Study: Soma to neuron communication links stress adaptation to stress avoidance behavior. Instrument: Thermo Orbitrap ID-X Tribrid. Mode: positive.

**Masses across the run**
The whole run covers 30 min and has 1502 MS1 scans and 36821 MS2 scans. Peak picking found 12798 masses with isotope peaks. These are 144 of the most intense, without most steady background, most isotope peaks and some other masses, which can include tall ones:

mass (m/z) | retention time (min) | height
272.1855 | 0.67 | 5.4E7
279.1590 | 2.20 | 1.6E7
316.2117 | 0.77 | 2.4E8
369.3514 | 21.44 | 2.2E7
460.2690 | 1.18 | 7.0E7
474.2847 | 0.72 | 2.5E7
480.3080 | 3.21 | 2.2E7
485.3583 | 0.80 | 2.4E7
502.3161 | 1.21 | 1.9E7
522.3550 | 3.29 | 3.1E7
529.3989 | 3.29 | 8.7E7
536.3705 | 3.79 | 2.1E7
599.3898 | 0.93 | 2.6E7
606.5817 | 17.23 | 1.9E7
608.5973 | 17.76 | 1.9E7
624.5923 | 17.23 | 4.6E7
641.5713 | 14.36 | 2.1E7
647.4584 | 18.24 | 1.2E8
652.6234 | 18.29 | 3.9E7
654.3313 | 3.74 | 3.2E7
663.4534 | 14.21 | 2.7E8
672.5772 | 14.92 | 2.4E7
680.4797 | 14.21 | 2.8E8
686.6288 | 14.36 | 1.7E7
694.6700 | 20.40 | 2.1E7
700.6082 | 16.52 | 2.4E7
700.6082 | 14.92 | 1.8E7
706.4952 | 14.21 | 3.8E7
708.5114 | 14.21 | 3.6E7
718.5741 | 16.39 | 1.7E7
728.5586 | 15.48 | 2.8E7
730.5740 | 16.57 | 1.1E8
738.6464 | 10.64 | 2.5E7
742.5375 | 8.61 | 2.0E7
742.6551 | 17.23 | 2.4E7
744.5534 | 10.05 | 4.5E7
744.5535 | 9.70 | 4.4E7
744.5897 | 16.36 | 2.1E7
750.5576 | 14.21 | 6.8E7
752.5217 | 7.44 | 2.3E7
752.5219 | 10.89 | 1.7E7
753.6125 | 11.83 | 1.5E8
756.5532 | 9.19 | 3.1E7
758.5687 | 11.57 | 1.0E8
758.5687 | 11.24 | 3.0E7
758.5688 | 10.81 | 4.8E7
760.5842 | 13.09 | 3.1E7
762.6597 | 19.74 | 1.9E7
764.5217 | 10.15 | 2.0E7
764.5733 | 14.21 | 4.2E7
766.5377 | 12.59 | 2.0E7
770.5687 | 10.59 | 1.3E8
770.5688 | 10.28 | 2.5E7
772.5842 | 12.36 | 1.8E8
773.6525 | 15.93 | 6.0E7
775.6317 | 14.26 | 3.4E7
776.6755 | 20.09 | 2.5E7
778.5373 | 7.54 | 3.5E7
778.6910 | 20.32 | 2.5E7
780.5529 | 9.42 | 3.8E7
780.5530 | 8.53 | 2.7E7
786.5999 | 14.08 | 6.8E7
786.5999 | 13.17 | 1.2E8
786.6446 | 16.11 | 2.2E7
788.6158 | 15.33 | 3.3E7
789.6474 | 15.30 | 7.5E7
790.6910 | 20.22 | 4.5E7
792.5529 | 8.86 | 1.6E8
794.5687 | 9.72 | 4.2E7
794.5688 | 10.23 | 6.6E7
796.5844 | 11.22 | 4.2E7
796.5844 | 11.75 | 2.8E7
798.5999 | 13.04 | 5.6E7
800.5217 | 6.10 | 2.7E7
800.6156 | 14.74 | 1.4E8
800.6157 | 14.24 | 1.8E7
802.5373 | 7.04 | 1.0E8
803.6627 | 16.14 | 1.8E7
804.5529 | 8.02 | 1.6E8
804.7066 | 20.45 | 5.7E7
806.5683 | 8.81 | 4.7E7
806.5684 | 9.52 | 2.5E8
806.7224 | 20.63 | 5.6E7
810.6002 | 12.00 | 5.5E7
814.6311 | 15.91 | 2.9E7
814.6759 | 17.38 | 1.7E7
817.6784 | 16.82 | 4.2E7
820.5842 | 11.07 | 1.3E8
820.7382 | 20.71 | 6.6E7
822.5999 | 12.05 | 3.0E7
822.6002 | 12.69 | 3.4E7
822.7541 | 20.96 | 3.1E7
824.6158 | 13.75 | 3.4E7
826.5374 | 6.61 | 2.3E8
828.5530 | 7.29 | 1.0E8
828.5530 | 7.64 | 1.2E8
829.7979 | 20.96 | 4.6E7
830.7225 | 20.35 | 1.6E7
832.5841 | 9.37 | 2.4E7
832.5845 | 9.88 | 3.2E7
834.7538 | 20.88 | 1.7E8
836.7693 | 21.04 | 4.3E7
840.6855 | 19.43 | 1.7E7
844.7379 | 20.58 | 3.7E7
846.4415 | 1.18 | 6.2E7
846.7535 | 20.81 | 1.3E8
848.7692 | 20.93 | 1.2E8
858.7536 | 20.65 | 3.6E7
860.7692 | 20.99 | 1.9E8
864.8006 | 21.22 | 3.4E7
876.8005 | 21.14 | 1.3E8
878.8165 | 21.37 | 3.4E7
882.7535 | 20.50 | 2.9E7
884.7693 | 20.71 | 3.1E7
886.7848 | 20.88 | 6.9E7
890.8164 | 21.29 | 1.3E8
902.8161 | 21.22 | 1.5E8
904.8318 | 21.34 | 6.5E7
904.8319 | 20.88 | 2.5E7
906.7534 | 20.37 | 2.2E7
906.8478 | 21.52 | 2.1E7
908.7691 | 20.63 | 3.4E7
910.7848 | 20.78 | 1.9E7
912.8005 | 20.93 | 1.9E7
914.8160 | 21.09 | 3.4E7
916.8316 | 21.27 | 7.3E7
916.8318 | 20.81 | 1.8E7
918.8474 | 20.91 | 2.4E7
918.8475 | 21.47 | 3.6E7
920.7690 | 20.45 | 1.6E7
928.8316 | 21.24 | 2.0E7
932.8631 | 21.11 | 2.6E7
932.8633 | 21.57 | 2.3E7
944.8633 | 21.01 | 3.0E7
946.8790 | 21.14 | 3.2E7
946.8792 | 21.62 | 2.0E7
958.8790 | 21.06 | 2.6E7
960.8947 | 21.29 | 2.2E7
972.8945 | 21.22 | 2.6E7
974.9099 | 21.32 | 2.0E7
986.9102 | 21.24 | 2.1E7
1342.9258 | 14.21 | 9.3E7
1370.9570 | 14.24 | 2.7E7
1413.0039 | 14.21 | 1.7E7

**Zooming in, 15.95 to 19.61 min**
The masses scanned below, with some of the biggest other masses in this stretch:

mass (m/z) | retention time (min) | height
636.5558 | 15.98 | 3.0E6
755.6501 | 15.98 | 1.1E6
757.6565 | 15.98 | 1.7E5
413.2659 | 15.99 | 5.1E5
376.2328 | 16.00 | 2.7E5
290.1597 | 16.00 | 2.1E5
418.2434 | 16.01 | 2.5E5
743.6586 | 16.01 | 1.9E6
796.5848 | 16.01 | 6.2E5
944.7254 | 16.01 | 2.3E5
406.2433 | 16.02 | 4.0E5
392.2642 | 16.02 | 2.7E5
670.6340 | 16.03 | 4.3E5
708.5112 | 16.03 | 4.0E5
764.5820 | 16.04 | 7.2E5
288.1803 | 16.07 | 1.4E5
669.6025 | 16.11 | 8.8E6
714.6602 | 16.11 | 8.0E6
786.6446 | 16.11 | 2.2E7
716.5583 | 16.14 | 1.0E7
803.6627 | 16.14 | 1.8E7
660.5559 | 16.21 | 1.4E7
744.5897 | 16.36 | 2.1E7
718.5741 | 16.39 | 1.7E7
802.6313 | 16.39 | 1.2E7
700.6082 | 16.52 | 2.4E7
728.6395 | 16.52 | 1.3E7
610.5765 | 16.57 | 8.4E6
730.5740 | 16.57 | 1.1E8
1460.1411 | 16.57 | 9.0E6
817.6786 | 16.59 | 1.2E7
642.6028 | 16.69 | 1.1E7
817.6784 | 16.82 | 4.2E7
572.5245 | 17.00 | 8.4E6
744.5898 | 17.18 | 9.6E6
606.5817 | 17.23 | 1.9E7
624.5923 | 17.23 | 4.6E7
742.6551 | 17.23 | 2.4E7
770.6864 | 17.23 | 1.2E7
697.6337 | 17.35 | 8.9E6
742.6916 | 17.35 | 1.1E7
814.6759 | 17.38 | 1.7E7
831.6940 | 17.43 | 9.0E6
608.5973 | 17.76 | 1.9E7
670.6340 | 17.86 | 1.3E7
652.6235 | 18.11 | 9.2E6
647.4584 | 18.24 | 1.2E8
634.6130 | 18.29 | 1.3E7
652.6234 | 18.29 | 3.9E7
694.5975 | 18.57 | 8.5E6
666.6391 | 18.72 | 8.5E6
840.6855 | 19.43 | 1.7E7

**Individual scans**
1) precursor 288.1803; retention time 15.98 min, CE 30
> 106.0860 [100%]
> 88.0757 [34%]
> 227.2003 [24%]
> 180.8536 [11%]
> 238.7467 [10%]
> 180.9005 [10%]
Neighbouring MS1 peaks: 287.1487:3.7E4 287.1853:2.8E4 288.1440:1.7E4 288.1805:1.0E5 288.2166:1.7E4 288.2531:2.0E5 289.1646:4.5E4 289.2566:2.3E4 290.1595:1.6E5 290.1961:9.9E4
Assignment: Composition C14H26NO5+; not identified further. This scan alone may not settle the call. Confidence 0.96. The spectrum may be mixed.

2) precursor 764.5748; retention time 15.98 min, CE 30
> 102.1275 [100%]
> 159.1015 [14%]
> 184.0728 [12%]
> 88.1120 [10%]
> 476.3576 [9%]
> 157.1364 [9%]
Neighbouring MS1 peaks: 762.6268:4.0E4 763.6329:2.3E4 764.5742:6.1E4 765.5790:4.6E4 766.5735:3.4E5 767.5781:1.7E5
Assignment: Low-mass fragments fit 159.1015 C8H15O3+, 102.1275 C6H16N+, 88.1120 C5H14N+. No formula scored well. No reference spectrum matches.

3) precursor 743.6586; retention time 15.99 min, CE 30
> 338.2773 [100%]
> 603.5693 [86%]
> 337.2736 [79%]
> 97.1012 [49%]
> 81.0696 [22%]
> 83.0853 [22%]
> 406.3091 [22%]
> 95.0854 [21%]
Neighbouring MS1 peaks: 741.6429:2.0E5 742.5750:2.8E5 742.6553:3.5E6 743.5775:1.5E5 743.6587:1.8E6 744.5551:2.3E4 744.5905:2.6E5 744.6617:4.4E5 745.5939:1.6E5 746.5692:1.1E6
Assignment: Low-mass fragments fit 97.1012 C7H13+, 95.0854 C7H11+, 83.0853 C6H11+, 81.0696 C6H9+. No formula scored well. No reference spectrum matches.

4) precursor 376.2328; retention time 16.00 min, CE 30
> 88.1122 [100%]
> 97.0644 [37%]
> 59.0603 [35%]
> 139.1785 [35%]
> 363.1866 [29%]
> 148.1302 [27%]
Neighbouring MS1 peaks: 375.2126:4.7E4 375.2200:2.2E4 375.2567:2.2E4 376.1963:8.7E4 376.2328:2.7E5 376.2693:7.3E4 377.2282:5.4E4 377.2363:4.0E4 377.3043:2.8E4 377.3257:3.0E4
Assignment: Best ion formula, uncertain: C18H34NO7+. This scan alone may not settle the call. Confidence 0.88.

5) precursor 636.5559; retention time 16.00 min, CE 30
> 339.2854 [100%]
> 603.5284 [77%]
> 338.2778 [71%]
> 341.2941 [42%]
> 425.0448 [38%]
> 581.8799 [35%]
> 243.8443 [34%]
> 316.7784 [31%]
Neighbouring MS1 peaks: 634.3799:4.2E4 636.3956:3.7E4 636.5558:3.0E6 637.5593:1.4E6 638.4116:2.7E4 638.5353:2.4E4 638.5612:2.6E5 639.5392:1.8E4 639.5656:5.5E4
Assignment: Best ion formula, uncertain: C39H74NO5+. Some main peaks are unassigned, so the spectrum may be mixed.

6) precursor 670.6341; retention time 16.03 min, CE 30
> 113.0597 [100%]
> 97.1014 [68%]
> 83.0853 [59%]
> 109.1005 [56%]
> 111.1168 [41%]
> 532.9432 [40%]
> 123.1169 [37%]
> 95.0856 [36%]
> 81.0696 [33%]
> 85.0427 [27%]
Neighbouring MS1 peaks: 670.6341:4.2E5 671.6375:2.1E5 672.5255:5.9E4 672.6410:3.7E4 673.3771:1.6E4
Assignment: Peaks explained: 123.1169 C9H15+, 113.0597 C6H9O2+, 111.1168 C8H15+, 109.1005 C8H13+, 97.1014 C7H13+, 83.0853 C6H11+. C41H84NO5+; most likely C41H80O5 as [M+NH4]+. No structure assigned. Confidence 0.74.
Structure candidates for C41H80O5 [M+NH4]+, most likely first: CC(=O)CCCCCCCCCCCCCCCCCCCCCCCCCCCCCCCC(C)OC1OC(C)C(O)CC1O (in silico), p=0.15 | not listed, p=0.85

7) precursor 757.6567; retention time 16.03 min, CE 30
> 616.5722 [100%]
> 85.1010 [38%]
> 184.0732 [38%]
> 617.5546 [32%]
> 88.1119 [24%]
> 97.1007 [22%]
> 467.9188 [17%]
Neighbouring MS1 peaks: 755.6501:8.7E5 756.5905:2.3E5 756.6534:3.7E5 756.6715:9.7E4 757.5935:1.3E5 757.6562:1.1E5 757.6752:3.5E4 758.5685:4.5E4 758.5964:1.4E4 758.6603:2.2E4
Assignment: Low-mass fragments fit 97.1007 C7H13+, 88.1119 C5H14N+, 85.1010 C6H13+. No formula scored well. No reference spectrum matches. The spectrum may be mixed.

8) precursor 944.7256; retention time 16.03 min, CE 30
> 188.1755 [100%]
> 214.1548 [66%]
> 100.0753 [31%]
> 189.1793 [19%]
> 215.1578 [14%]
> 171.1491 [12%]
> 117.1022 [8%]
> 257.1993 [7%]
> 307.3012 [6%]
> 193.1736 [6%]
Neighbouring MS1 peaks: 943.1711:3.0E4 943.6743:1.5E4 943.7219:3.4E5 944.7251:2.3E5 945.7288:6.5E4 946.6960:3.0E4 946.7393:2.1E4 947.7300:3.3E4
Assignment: Low-mass fragments fit 171.1491 C9H19N2O+, 117.1022 C5H13N2O+, 100.0753 C5H10NO+. No formula scored well. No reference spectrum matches.

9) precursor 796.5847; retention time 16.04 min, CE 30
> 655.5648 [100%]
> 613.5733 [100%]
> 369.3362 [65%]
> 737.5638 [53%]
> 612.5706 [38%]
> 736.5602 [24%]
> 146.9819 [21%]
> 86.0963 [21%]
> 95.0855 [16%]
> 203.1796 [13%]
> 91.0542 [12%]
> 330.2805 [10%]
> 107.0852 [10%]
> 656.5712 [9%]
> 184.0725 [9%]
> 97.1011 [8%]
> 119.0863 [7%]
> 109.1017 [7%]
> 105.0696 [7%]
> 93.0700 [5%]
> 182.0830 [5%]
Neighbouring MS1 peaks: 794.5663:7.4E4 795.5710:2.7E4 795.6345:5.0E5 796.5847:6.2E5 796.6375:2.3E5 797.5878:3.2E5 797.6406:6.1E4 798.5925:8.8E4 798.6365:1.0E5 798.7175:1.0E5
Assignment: Fragments: 655.5648 C43H75O4+, 369.3362 C23H45O3+. Composition C45H83NO8P+; not identified further. Confidence 0.99.

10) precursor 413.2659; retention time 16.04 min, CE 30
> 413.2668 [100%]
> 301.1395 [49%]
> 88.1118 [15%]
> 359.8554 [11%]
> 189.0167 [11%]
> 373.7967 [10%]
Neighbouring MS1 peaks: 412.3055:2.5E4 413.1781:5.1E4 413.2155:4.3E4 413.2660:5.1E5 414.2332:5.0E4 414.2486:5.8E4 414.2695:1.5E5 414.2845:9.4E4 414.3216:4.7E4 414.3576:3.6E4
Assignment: [M+Na]+ of C24H38O4; a weak lead is Dioctyl Phthalate, CCCCCCCCOC(=O)c1ccccc1C(=O)OCCCCCCCC or something close to it. This scan alone may not settle the call. Confidence 0.52.

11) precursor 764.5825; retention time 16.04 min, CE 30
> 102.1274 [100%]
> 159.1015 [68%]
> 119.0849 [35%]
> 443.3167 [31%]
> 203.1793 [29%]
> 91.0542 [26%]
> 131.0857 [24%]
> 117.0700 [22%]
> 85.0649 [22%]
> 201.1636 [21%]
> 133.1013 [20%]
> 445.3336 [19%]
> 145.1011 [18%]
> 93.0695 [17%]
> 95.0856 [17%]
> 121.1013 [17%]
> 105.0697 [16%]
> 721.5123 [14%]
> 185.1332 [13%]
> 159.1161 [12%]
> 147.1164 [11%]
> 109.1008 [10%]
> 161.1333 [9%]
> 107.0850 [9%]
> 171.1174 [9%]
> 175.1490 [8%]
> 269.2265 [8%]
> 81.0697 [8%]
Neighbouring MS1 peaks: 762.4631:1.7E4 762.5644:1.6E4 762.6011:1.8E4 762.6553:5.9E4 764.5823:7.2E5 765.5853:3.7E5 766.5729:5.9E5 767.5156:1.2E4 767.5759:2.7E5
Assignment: Assigned product ions: 203.1793 C15H23+, 159.1015 C8H15O3+, 131.0857 C10H11+, 119.0849 C9H11+, 117.0700 C9H9+, 91.0542 C7H7+. Composition C48H78NO6+; not identified further. Confidence 0.91.

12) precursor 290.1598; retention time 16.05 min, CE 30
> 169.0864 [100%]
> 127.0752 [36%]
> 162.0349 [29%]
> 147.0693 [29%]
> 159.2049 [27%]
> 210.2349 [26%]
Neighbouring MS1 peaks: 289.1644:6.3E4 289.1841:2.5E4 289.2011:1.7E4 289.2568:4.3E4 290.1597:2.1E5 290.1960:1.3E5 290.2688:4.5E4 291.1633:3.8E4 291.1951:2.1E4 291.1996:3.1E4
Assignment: C13H24NO6+; most likely C13H20O6 as [M+NH4]+. No structure assigned. This scan alone may not settle the call. Confidence 0.88.

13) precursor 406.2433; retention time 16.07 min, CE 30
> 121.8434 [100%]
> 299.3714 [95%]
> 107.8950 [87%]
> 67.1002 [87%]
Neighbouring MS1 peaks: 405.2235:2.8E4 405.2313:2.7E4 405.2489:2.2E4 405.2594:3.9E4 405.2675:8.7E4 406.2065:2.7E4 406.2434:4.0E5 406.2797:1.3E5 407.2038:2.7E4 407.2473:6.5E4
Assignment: Best ion formula, uncertain: C19H36NO8+. This scan alone may not settle the call. Some main peaks are unassigned, so the spectrum may be mixed.

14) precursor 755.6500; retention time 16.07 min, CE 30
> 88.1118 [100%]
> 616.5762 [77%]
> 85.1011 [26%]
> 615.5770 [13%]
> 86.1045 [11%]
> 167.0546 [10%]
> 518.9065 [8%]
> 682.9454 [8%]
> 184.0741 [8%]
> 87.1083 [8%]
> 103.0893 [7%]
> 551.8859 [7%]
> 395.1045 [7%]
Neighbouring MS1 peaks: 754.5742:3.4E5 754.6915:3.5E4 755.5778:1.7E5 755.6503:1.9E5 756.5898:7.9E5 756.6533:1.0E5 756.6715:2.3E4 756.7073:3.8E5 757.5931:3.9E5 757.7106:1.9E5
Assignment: Best ion formula, uncertain: C44H87N2O7+. Another ion of the same compound would help confirm this. Confidence 0.69.

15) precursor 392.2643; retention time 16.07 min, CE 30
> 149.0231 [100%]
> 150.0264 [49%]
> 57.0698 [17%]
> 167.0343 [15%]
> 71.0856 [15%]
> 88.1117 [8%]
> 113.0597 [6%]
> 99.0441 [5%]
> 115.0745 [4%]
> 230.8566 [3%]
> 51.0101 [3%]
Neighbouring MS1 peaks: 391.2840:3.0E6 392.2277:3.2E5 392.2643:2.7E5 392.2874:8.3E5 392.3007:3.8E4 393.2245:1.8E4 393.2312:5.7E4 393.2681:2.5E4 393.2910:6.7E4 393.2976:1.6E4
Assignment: Best ion formula, uncertain: C19H38NO7+. Another ion of the same compound would help confirm this. Confidence 0.74. The spectrum may be mixed.

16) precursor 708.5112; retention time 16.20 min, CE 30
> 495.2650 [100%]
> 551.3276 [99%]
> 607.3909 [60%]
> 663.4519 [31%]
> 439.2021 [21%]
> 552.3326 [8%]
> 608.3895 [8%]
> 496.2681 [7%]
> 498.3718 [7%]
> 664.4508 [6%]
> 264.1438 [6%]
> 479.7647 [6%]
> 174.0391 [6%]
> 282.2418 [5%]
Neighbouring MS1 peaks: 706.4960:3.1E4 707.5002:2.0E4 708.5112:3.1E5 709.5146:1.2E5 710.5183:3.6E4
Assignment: Neutral losses: C2H7N to 663.4519. Low-mass fragments fit 174.0391 C6H8NO5+. No formula scored well. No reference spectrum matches.

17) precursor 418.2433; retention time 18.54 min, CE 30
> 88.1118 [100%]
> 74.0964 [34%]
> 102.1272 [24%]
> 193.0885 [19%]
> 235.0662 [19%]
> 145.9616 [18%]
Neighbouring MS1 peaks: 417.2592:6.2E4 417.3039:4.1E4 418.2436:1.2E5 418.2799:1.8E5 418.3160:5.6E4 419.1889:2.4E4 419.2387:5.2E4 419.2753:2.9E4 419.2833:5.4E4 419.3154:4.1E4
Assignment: Low-mass fragments fit 102.1272 C6H16N+, 88.1118 C5H14N+, 74.0964 C4H12N+. Formula candidates: C20H36NO8+ 0.79. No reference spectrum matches. The spectrum may be mixed.

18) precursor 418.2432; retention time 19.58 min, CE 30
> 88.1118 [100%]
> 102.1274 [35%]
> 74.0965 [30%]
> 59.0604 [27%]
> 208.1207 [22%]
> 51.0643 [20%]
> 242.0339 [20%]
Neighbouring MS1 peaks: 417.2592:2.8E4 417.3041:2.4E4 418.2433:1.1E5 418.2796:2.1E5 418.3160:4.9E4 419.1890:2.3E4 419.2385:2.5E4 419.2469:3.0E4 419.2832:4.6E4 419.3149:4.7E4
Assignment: Low-mass fragments fit 102.1274 C6H16N+, 88.1118 C5H14N+, 74.0965 C4H12N+, 59.0604 C2H7N2+. No formula scored well. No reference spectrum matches. The spectrum may be mixed.

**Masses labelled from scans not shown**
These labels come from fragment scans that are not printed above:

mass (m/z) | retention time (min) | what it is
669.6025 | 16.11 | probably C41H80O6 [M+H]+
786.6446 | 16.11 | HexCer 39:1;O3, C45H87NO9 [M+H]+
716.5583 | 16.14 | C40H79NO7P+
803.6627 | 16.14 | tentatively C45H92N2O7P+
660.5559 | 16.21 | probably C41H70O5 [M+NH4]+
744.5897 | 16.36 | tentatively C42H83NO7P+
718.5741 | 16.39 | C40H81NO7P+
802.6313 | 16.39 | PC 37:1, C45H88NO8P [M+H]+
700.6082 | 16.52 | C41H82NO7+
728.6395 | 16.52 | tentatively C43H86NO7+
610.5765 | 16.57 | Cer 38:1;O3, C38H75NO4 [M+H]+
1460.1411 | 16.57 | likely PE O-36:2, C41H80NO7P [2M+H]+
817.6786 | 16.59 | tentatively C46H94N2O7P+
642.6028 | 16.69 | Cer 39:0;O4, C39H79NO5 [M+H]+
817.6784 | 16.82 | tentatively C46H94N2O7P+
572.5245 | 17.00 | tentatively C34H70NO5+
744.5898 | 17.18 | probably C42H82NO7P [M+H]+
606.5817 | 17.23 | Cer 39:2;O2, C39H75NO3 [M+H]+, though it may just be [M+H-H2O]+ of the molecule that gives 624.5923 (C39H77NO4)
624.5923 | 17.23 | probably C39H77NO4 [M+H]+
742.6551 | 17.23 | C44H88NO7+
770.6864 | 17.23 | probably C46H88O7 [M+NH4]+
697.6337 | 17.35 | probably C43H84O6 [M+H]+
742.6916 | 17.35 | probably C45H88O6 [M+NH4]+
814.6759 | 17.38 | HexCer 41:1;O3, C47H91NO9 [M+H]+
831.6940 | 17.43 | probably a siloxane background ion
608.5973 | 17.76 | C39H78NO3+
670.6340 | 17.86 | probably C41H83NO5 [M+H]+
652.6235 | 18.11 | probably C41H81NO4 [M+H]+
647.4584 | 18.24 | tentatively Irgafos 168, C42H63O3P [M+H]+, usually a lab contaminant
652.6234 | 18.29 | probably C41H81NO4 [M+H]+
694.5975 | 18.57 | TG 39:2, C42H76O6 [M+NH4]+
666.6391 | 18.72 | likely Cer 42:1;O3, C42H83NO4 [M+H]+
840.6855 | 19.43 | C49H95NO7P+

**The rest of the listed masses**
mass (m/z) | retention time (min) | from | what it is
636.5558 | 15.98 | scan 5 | tentatively C39H74NO5+ (the spectrum may be mixed)
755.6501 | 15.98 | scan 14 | tentatively C44H87N2O7+
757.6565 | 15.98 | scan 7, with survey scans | probably an isotope peak of 755.6501
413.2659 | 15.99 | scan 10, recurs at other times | tentatively Dioctyl Phthalate or an isomer, C24H38O4 [M+Na]+, usually a lab contaminant (perhaps background, or a peak's tail)
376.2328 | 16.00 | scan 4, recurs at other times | tentatively C18H34NO7+ (perhaps background, or a peak's tail)
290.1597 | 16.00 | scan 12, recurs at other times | probably C13H20O6 [M+NH4]+ (perhaps background, or a peak's tail)
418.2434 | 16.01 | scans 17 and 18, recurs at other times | not assigned (perhaps background, or a peak's tail)
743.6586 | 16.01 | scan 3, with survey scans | probably an isotope peak of 742.6552
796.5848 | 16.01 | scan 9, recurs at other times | C45H83NO8P+ (perhaps background, or a peak's tail)
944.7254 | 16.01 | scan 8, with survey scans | probably an isotope peak of 943.7219
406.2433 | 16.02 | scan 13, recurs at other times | tentatively C19H36NO8+ (the spectrum may be mixed) (perhaps background, or a peak's tail)
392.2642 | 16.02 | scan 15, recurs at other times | tentatively C19H38NO7+ (the spectrum may be mixed) (perhaps background, or a peak's tail)
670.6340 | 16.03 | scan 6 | probably C41H80O5 [M+NH4]+
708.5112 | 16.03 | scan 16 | not assigned
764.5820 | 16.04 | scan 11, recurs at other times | C48H78NO6+ (perhaps background, or a peak's tail)
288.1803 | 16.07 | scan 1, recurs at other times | probably C14H26NO5+ (the spectrum may be mixed) (perhaps background, or a peak's tail)
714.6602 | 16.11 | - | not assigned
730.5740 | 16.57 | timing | probably [M+H]+ of the molecule that gives 1460.1411 (likely PE O-36:2)
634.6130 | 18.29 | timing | probably [M+H-H2O]+ of the molecule that gives 652.6234 (C41H81NO4)

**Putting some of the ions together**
- At 16.57 min, 2 masses probably come from one molecule, likely PE O-36:2 (C41H80NO7P): 1460.1411 [2M+H]+ and 730.5740 [M+H]+.
- At 18.29 min, 2 masses probably come from one molecule, C41H81NO4: 652.6234 [M+H]+ and 634.6130 [M+H-H2O]+.